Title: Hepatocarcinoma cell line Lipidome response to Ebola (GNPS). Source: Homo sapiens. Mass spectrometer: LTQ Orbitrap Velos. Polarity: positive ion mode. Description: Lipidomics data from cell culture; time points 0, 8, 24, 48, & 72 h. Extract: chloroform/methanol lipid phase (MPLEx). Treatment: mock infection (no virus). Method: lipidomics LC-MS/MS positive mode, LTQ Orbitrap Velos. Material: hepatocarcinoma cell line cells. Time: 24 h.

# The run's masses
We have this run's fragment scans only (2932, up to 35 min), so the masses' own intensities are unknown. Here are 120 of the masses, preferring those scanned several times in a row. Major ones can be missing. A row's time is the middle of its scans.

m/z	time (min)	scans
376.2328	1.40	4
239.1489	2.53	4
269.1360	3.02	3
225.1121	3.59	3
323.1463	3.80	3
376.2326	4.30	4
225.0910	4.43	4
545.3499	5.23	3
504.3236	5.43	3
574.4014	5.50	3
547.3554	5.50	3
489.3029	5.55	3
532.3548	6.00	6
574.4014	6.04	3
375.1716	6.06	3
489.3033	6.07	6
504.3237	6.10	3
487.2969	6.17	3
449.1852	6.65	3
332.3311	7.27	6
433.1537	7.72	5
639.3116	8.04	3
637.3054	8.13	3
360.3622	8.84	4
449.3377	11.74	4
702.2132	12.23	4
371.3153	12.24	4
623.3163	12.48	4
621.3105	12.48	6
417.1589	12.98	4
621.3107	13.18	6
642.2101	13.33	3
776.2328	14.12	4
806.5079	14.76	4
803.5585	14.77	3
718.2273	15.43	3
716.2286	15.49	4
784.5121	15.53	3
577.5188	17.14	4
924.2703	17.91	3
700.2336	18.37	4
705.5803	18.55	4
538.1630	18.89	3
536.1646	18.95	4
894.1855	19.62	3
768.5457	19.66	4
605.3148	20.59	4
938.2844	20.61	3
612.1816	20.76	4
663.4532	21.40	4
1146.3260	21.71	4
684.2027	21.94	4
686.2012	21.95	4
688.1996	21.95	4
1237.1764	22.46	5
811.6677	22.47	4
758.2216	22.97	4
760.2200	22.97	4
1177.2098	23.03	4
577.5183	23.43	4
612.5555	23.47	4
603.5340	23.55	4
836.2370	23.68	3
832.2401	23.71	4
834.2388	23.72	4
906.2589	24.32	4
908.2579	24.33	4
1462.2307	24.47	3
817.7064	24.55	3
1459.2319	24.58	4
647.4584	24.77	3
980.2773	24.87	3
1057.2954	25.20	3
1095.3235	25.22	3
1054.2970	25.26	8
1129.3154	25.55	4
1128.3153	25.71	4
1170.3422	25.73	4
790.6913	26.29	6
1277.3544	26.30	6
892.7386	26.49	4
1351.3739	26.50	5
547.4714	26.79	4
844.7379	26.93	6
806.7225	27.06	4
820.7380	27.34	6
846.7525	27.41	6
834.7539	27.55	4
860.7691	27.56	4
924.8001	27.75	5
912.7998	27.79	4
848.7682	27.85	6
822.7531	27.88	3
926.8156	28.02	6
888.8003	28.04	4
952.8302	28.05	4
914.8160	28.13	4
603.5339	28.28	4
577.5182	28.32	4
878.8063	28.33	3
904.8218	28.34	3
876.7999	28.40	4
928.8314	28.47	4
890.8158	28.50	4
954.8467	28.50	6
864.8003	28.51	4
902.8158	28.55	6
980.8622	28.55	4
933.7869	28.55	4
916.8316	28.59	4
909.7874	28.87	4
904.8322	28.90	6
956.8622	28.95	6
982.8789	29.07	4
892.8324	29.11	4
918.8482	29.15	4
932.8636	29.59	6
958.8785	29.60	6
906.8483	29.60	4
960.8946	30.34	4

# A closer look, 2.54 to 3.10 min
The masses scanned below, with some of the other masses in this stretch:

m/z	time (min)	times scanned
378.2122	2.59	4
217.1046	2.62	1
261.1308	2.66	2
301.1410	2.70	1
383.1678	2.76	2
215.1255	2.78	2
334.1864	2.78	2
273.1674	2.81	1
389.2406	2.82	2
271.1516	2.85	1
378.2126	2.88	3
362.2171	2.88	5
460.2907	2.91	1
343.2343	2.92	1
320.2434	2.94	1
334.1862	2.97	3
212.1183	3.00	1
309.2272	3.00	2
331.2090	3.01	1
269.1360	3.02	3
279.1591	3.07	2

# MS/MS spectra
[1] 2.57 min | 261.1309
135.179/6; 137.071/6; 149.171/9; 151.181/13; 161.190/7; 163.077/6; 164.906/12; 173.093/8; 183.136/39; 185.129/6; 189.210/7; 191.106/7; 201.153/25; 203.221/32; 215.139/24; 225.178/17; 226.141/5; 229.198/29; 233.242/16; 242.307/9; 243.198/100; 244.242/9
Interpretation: Ion formula C10H22NaO6+; adduct and structure open. Another ion of the same compound would help confirm this. Some main peaks are unassigned, so the spectrum may be mixed.

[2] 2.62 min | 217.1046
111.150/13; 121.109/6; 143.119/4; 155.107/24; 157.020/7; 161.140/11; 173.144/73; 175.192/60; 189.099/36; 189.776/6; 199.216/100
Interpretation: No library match. No formula scored well.

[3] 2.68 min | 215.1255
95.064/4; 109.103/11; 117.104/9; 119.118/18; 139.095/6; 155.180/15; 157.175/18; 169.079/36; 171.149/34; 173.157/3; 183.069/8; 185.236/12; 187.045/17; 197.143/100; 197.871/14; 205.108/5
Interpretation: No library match. No formula scored well. By mass alone: 119.118 C5H15N2O+.

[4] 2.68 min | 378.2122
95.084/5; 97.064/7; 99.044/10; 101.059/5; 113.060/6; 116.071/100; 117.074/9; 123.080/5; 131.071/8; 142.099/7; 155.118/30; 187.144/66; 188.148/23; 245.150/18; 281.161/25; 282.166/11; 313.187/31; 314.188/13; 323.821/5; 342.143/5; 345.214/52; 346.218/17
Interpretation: Best ion formula, uncertain: C17H32NO8+. Another ion of the same compound would help confirm this.

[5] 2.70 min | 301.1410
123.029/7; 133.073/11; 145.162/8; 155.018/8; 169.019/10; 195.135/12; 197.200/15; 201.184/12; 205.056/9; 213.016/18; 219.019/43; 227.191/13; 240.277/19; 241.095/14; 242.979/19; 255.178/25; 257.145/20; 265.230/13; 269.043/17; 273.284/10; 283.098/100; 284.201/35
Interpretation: Best ion formula, uncertain: C16H22NaO4+. A better scan would help confirm this. Some main peaks are unassigned, so the spectrum may be mixed.

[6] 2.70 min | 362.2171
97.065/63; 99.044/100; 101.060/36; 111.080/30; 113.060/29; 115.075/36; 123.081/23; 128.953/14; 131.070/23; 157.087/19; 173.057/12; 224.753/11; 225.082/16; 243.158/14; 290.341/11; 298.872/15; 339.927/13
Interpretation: C17H32NO7+; most likely C17H28O7 as [M+NH4]+. No structure assigned.
Peak formulas, by exact mass: 243.158: C13H23O4+; 157.087: C8H13O3+; 131.070: C6H11O3+; 123.081: C8H11O+; 115.075: C6H11O2+; 113.060: C6H9O2+; 111.080: C7H11O+; 101.060: C5H9O2+; 99.044: C5H7O2+; 97.065: C6H9O+

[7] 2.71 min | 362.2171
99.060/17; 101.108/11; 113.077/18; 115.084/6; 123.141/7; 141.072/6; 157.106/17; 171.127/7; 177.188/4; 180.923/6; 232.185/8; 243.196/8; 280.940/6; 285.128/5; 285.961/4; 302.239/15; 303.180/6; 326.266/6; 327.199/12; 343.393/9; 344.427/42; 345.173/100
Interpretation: Ion formula C17H32NO7+; adduct and structure open. A better scan would help confirm this. Some main peaks are unassigned, so the spectrum may be mixed.

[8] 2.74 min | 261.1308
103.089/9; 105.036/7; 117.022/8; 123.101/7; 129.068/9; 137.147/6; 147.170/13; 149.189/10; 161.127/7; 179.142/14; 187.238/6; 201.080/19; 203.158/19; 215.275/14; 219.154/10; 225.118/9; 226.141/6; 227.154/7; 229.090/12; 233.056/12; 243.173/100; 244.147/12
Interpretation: Best ion formula, uncertain: C10H22NaO6+. Another ion of the same compound would help confirm this. Some main peaks are unassigned, so the spectrum may be mixed.

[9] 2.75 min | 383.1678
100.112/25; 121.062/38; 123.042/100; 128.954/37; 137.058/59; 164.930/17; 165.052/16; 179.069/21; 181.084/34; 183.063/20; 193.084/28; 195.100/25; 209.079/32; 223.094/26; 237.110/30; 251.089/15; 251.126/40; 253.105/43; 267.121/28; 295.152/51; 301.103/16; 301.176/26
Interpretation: C17H28NaO8+; most likely C17H28O8 as [M+Na]+. No structure assigned. A better scan would help confirm this.
Peak formulas, by exact mass: 295.152: C14H24NaO5+; 267.121: C12H20NaO5+; 253.105: C11H18NaO5+; 251.126: C12H20NaO4+; 251.089: C11H16NaO5+; 237.110: C11H18NaO4+; 223.094: C10H16NaO4+; 209.079: C9H14NaO4+; 195.100: C9H16NaO3+; 193.084: C9H14NaO3+; 183.063: C7H12NaO4+; 181.084: C8H14NaO3+; 179.069: C8H12NaO3+; 165.052: C7H10NaO3+; 137.058: C6H10NaO2+; 123.042: C5H8NaO2+; 121.062: C6H10NaO+

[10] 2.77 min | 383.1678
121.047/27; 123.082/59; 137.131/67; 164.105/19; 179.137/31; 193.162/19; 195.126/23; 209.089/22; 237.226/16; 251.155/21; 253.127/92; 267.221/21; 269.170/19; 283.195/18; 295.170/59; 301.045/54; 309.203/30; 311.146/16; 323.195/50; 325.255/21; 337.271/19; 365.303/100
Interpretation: Best ion formula, uncertain: C17H28NaO8+. A better scan would help confirm this. Some main peaks are unassigned, so the spectrum may be mixed.

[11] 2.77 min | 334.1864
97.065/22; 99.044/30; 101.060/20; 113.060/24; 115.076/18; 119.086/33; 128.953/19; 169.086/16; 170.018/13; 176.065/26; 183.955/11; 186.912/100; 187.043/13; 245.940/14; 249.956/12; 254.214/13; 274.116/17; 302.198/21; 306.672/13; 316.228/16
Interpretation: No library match. No formula scored well. By mass alone: 119.086 C9H11+, 115.076 C6H11O2+, 113.060 C6H9O2+, 101.060 C5H9O2+, 99.044 C5H7O2+, 97.065 C6H9O+.

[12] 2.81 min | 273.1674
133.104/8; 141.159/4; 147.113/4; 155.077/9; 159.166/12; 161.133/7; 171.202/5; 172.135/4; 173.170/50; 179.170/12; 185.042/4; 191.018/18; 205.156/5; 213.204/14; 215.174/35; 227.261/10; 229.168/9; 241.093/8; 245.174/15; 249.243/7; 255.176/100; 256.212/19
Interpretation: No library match. No formula scored well. Neutral losses: CO to 245.174. By mass alone: 161.133 C12H17+.

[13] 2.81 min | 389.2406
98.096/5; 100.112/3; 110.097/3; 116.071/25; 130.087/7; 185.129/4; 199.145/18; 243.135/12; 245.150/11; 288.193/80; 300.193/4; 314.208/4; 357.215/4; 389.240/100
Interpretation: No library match. No formula scored well. By mass alone: 130.087 C6H12NO2+, 116.071 C5H10NO2+, 98.096 C6H12N+.

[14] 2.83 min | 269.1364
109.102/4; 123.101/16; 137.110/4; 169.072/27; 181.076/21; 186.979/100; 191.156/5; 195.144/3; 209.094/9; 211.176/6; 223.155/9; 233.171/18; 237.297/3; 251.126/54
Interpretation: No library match. No formula scored well. Neutral losses: H2O to 251.126. By mass alone: 169.072 C6H9N4O2+.

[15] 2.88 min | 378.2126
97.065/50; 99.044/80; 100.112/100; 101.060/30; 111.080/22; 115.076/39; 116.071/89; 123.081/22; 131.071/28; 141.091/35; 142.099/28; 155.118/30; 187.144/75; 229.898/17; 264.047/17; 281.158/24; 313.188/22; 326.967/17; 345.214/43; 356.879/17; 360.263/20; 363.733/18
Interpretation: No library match. Ranked ion formulas (unconfirmed): C17H32NO8+, score 0.14. By mass alone: 155.118 C8H15N2O+, 141.091 C8H13O2+, 131.071 C6H11O3+, 123.081 C8H11O+, 116.071 C5H10NO2+, 115.076 C6H11O2+, 111.080 C7H11O+, 101.060 C5H9O2+, 100.112 C6H14N+, 99.044 C5H7O2+, 97.065 C6H9O+.

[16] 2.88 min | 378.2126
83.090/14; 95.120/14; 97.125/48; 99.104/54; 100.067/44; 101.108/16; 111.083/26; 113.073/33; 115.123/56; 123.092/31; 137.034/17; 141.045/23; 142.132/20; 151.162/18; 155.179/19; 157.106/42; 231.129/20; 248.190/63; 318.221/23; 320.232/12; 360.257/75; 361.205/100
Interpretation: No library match. No formula scored well. By mass alone: 155.179 C11H23+, 141.045 C9H5N2+, 123.092 C7H11N2+, 115.123 C6H15N2+.

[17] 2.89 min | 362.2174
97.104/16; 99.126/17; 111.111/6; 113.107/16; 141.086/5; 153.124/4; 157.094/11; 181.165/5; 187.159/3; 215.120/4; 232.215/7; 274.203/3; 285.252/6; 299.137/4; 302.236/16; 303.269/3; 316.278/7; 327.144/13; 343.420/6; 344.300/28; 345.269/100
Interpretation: Ion formula C17H32NO7+; adduct and structure open. A better scan would help confirm this. Some main peaks are unassigned, so the spectrum may be mixed.

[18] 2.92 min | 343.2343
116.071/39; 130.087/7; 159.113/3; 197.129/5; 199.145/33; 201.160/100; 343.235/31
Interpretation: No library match. Ranked ion formulas (unconfirmed): C16H31N4O4+, score 0.18. By mass alone: 130.087 C6H12NO2+, 116.071 C5H10NO2+.

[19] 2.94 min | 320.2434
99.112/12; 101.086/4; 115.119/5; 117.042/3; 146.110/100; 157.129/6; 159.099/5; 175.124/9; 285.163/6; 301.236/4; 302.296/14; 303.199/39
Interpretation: Best ion formula, uncertain: C16H34NO5+. A better scan would help confirm this.
Peak formulas, by exact mass: 146.110: C11H14+•

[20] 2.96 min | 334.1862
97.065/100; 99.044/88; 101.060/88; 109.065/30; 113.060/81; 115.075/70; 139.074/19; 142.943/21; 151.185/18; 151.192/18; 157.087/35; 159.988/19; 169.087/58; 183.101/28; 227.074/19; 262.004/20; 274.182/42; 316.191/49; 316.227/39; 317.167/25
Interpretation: Best ion formula, uncertain: C15H28NO7+. A better scan would help confirm this.
Peak formulas, by exact mass: 183.101: C10H15O3+; 169.087: C9H13O3+; 159.988: C4H2NO6+; 157.087: C8H13O3+; 115.075: C6H11O2+; 113.060: C6H9O2+; 109.065: C7H9O+; 101.060: C5H9O2+; 99.044: C5H7O2+; 97.065: C6H9O+

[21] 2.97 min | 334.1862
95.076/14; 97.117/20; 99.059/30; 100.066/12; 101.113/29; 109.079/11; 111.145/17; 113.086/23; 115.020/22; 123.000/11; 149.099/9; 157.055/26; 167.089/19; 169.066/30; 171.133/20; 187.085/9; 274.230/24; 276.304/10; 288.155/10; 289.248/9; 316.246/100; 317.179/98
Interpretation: Best ion formula, uncertain: C15H28NO7+. A better scan would help confirm this. Some main peaks are unassigned, so the spectrum may be mixed.

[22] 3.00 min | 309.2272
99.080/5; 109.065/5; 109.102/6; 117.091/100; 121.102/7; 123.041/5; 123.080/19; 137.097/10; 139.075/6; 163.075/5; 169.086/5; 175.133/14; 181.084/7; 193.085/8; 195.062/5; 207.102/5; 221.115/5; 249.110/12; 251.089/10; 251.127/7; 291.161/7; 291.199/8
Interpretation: Tentatively PPG (5), CC(O)COC(C)COC(C)COC(C)COC(C)CO or a related isomer (C15H32O6, [M+H]+). Class: Organooxygen compounds.
Structure candidates for C15H32O6 [M+H]+, most likely first: PPG (5), CC(O)COC(C)COC(C)COC(C)COC(C)CO (0.14); OCCCOCCCOCCCOCCCOCCCO (0.11); COC(C)COCC(C)OCCOC(C)COCC(C)O (0.04); not listed (0.71)
Peak formulas, by exact mass: 175.133: C9H19O3+; 169.086: C9H13O3+; 139.075: C8H11O2+; 137.097: C9H13O+; 123.080: C8H11O+; 121.102: C9H13+; 117.091: C6H13O2+; 109.102: C8H13+; 109.065: C7H9O+; 99.080: C6H11O+

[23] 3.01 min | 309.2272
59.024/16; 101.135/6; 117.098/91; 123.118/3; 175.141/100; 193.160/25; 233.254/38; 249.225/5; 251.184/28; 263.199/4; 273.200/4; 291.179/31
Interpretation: Ion formula C15H33O6+; adduct and structure open. A better scan would help confirm this. Some main peaks are unassigned, so the spectrum may be mixed.

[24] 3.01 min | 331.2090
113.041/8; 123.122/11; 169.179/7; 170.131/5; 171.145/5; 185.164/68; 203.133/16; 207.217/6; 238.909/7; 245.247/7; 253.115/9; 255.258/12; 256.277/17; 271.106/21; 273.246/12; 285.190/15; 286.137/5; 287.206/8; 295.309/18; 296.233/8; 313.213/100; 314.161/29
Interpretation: Comes out with scan 22, and the two masses fit one molecule, C15H32O6, as [M+H]+ there and [M+Na]+ here. The ion is then C15H32NaO6+.

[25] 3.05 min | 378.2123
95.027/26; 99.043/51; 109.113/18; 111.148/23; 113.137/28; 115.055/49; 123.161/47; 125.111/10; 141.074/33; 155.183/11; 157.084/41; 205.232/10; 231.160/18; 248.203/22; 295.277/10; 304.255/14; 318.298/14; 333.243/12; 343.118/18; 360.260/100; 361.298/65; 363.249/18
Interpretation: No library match. No formula scored well.

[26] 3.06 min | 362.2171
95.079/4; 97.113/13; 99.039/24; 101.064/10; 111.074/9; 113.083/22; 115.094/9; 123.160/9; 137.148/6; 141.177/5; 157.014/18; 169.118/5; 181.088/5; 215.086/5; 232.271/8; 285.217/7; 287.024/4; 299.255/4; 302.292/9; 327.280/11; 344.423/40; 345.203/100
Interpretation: Ion formula C17H32NO7+; adduct and structure open. A better scan would help confirm this. Some main peaks are unassigned, so the spectrum may be mixed.

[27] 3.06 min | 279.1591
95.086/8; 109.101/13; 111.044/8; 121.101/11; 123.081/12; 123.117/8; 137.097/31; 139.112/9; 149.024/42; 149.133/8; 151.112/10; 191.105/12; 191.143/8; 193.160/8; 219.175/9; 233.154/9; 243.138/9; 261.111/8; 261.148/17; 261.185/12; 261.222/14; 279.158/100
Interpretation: C16H23O4+; most likely C16H22O4 as [M+H]+. No structure assigned.
Structure candidates for C16H22O4 [M+H]+, most likely first: Dibutyl phthalate, CCCCOC(=O)c1ccccc1C(=O)OCCCC (0.14); not listed (0.86)
Peak formulas, by exact mass: 279.158: C16H23O4+ (precursor); 243.138: C16H19O2+; 233.154: C15H21O2+; 193.160: C13H21O+; 191.143: C13H19O+; 151.112: C10H15O+; 149.133: C11H17+; 149.024: C8H5O3+; 139.112: C9H15O+; 137.097: C9H13O+; 123.117: C9H15+; 123.081: C8H11O+; 121.101: C9H13+; 111.044: C6H7O2+; 109.101: C8H13+; 95.086: C7H11+

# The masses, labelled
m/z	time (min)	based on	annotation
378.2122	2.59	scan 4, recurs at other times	tentatively C17H32NO8+ (perhaps background, or a peak's tail)
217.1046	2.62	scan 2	unknown
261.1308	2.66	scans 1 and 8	probably C10H22NaO6+ (the spectrum may be mixed)
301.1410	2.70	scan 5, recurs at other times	tentatively C16H22NaO4+ (the spectrum may be mixed) (perhaps background, or a peak's tail)
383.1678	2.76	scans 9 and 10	probably C17H28O8 [M+Na]+
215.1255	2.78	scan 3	unknown
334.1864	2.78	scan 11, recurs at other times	unknown (perhaps background, or a peak's tail)
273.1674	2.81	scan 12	unknown
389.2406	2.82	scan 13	unknown
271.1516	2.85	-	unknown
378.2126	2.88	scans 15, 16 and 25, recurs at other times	unknown (perhaps background, or a peak's tail)
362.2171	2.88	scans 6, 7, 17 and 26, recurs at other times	probably C17H28O7 [M+NH4]+ (perhaps background, or a peak's tail)
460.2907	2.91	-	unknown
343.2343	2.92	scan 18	unknown
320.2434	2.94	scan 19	tentatively C16H34NO5+
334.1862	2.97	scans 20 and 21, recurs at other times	tentatively C15H28NO7+ (perhaps background, or a peak's tail)
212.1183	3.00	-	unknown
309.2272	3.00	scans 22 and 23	tentatively PPG (5) or an isomer, C15H32O6 [M+H]+, usually a lab contaminant
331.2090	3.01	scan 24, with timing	probably [M+Na]+ of the molecule that gives 309.2272 (tentatively PPG (5) or an isomer), usually a lab contaminant
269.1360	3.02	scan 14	unknown
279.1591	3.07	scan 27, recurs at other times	probably C16H22O4 [M+H]+ (perhaps background, or a peak's tail)

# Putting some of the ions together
- At 3.00 min, 2 masses probably come from one molecule, tentatively PPG (5) or an isomer (C15H32O6), usually a lab contaminant: 309.2272 [M+H]+ and 331.2090 [M+Na]+.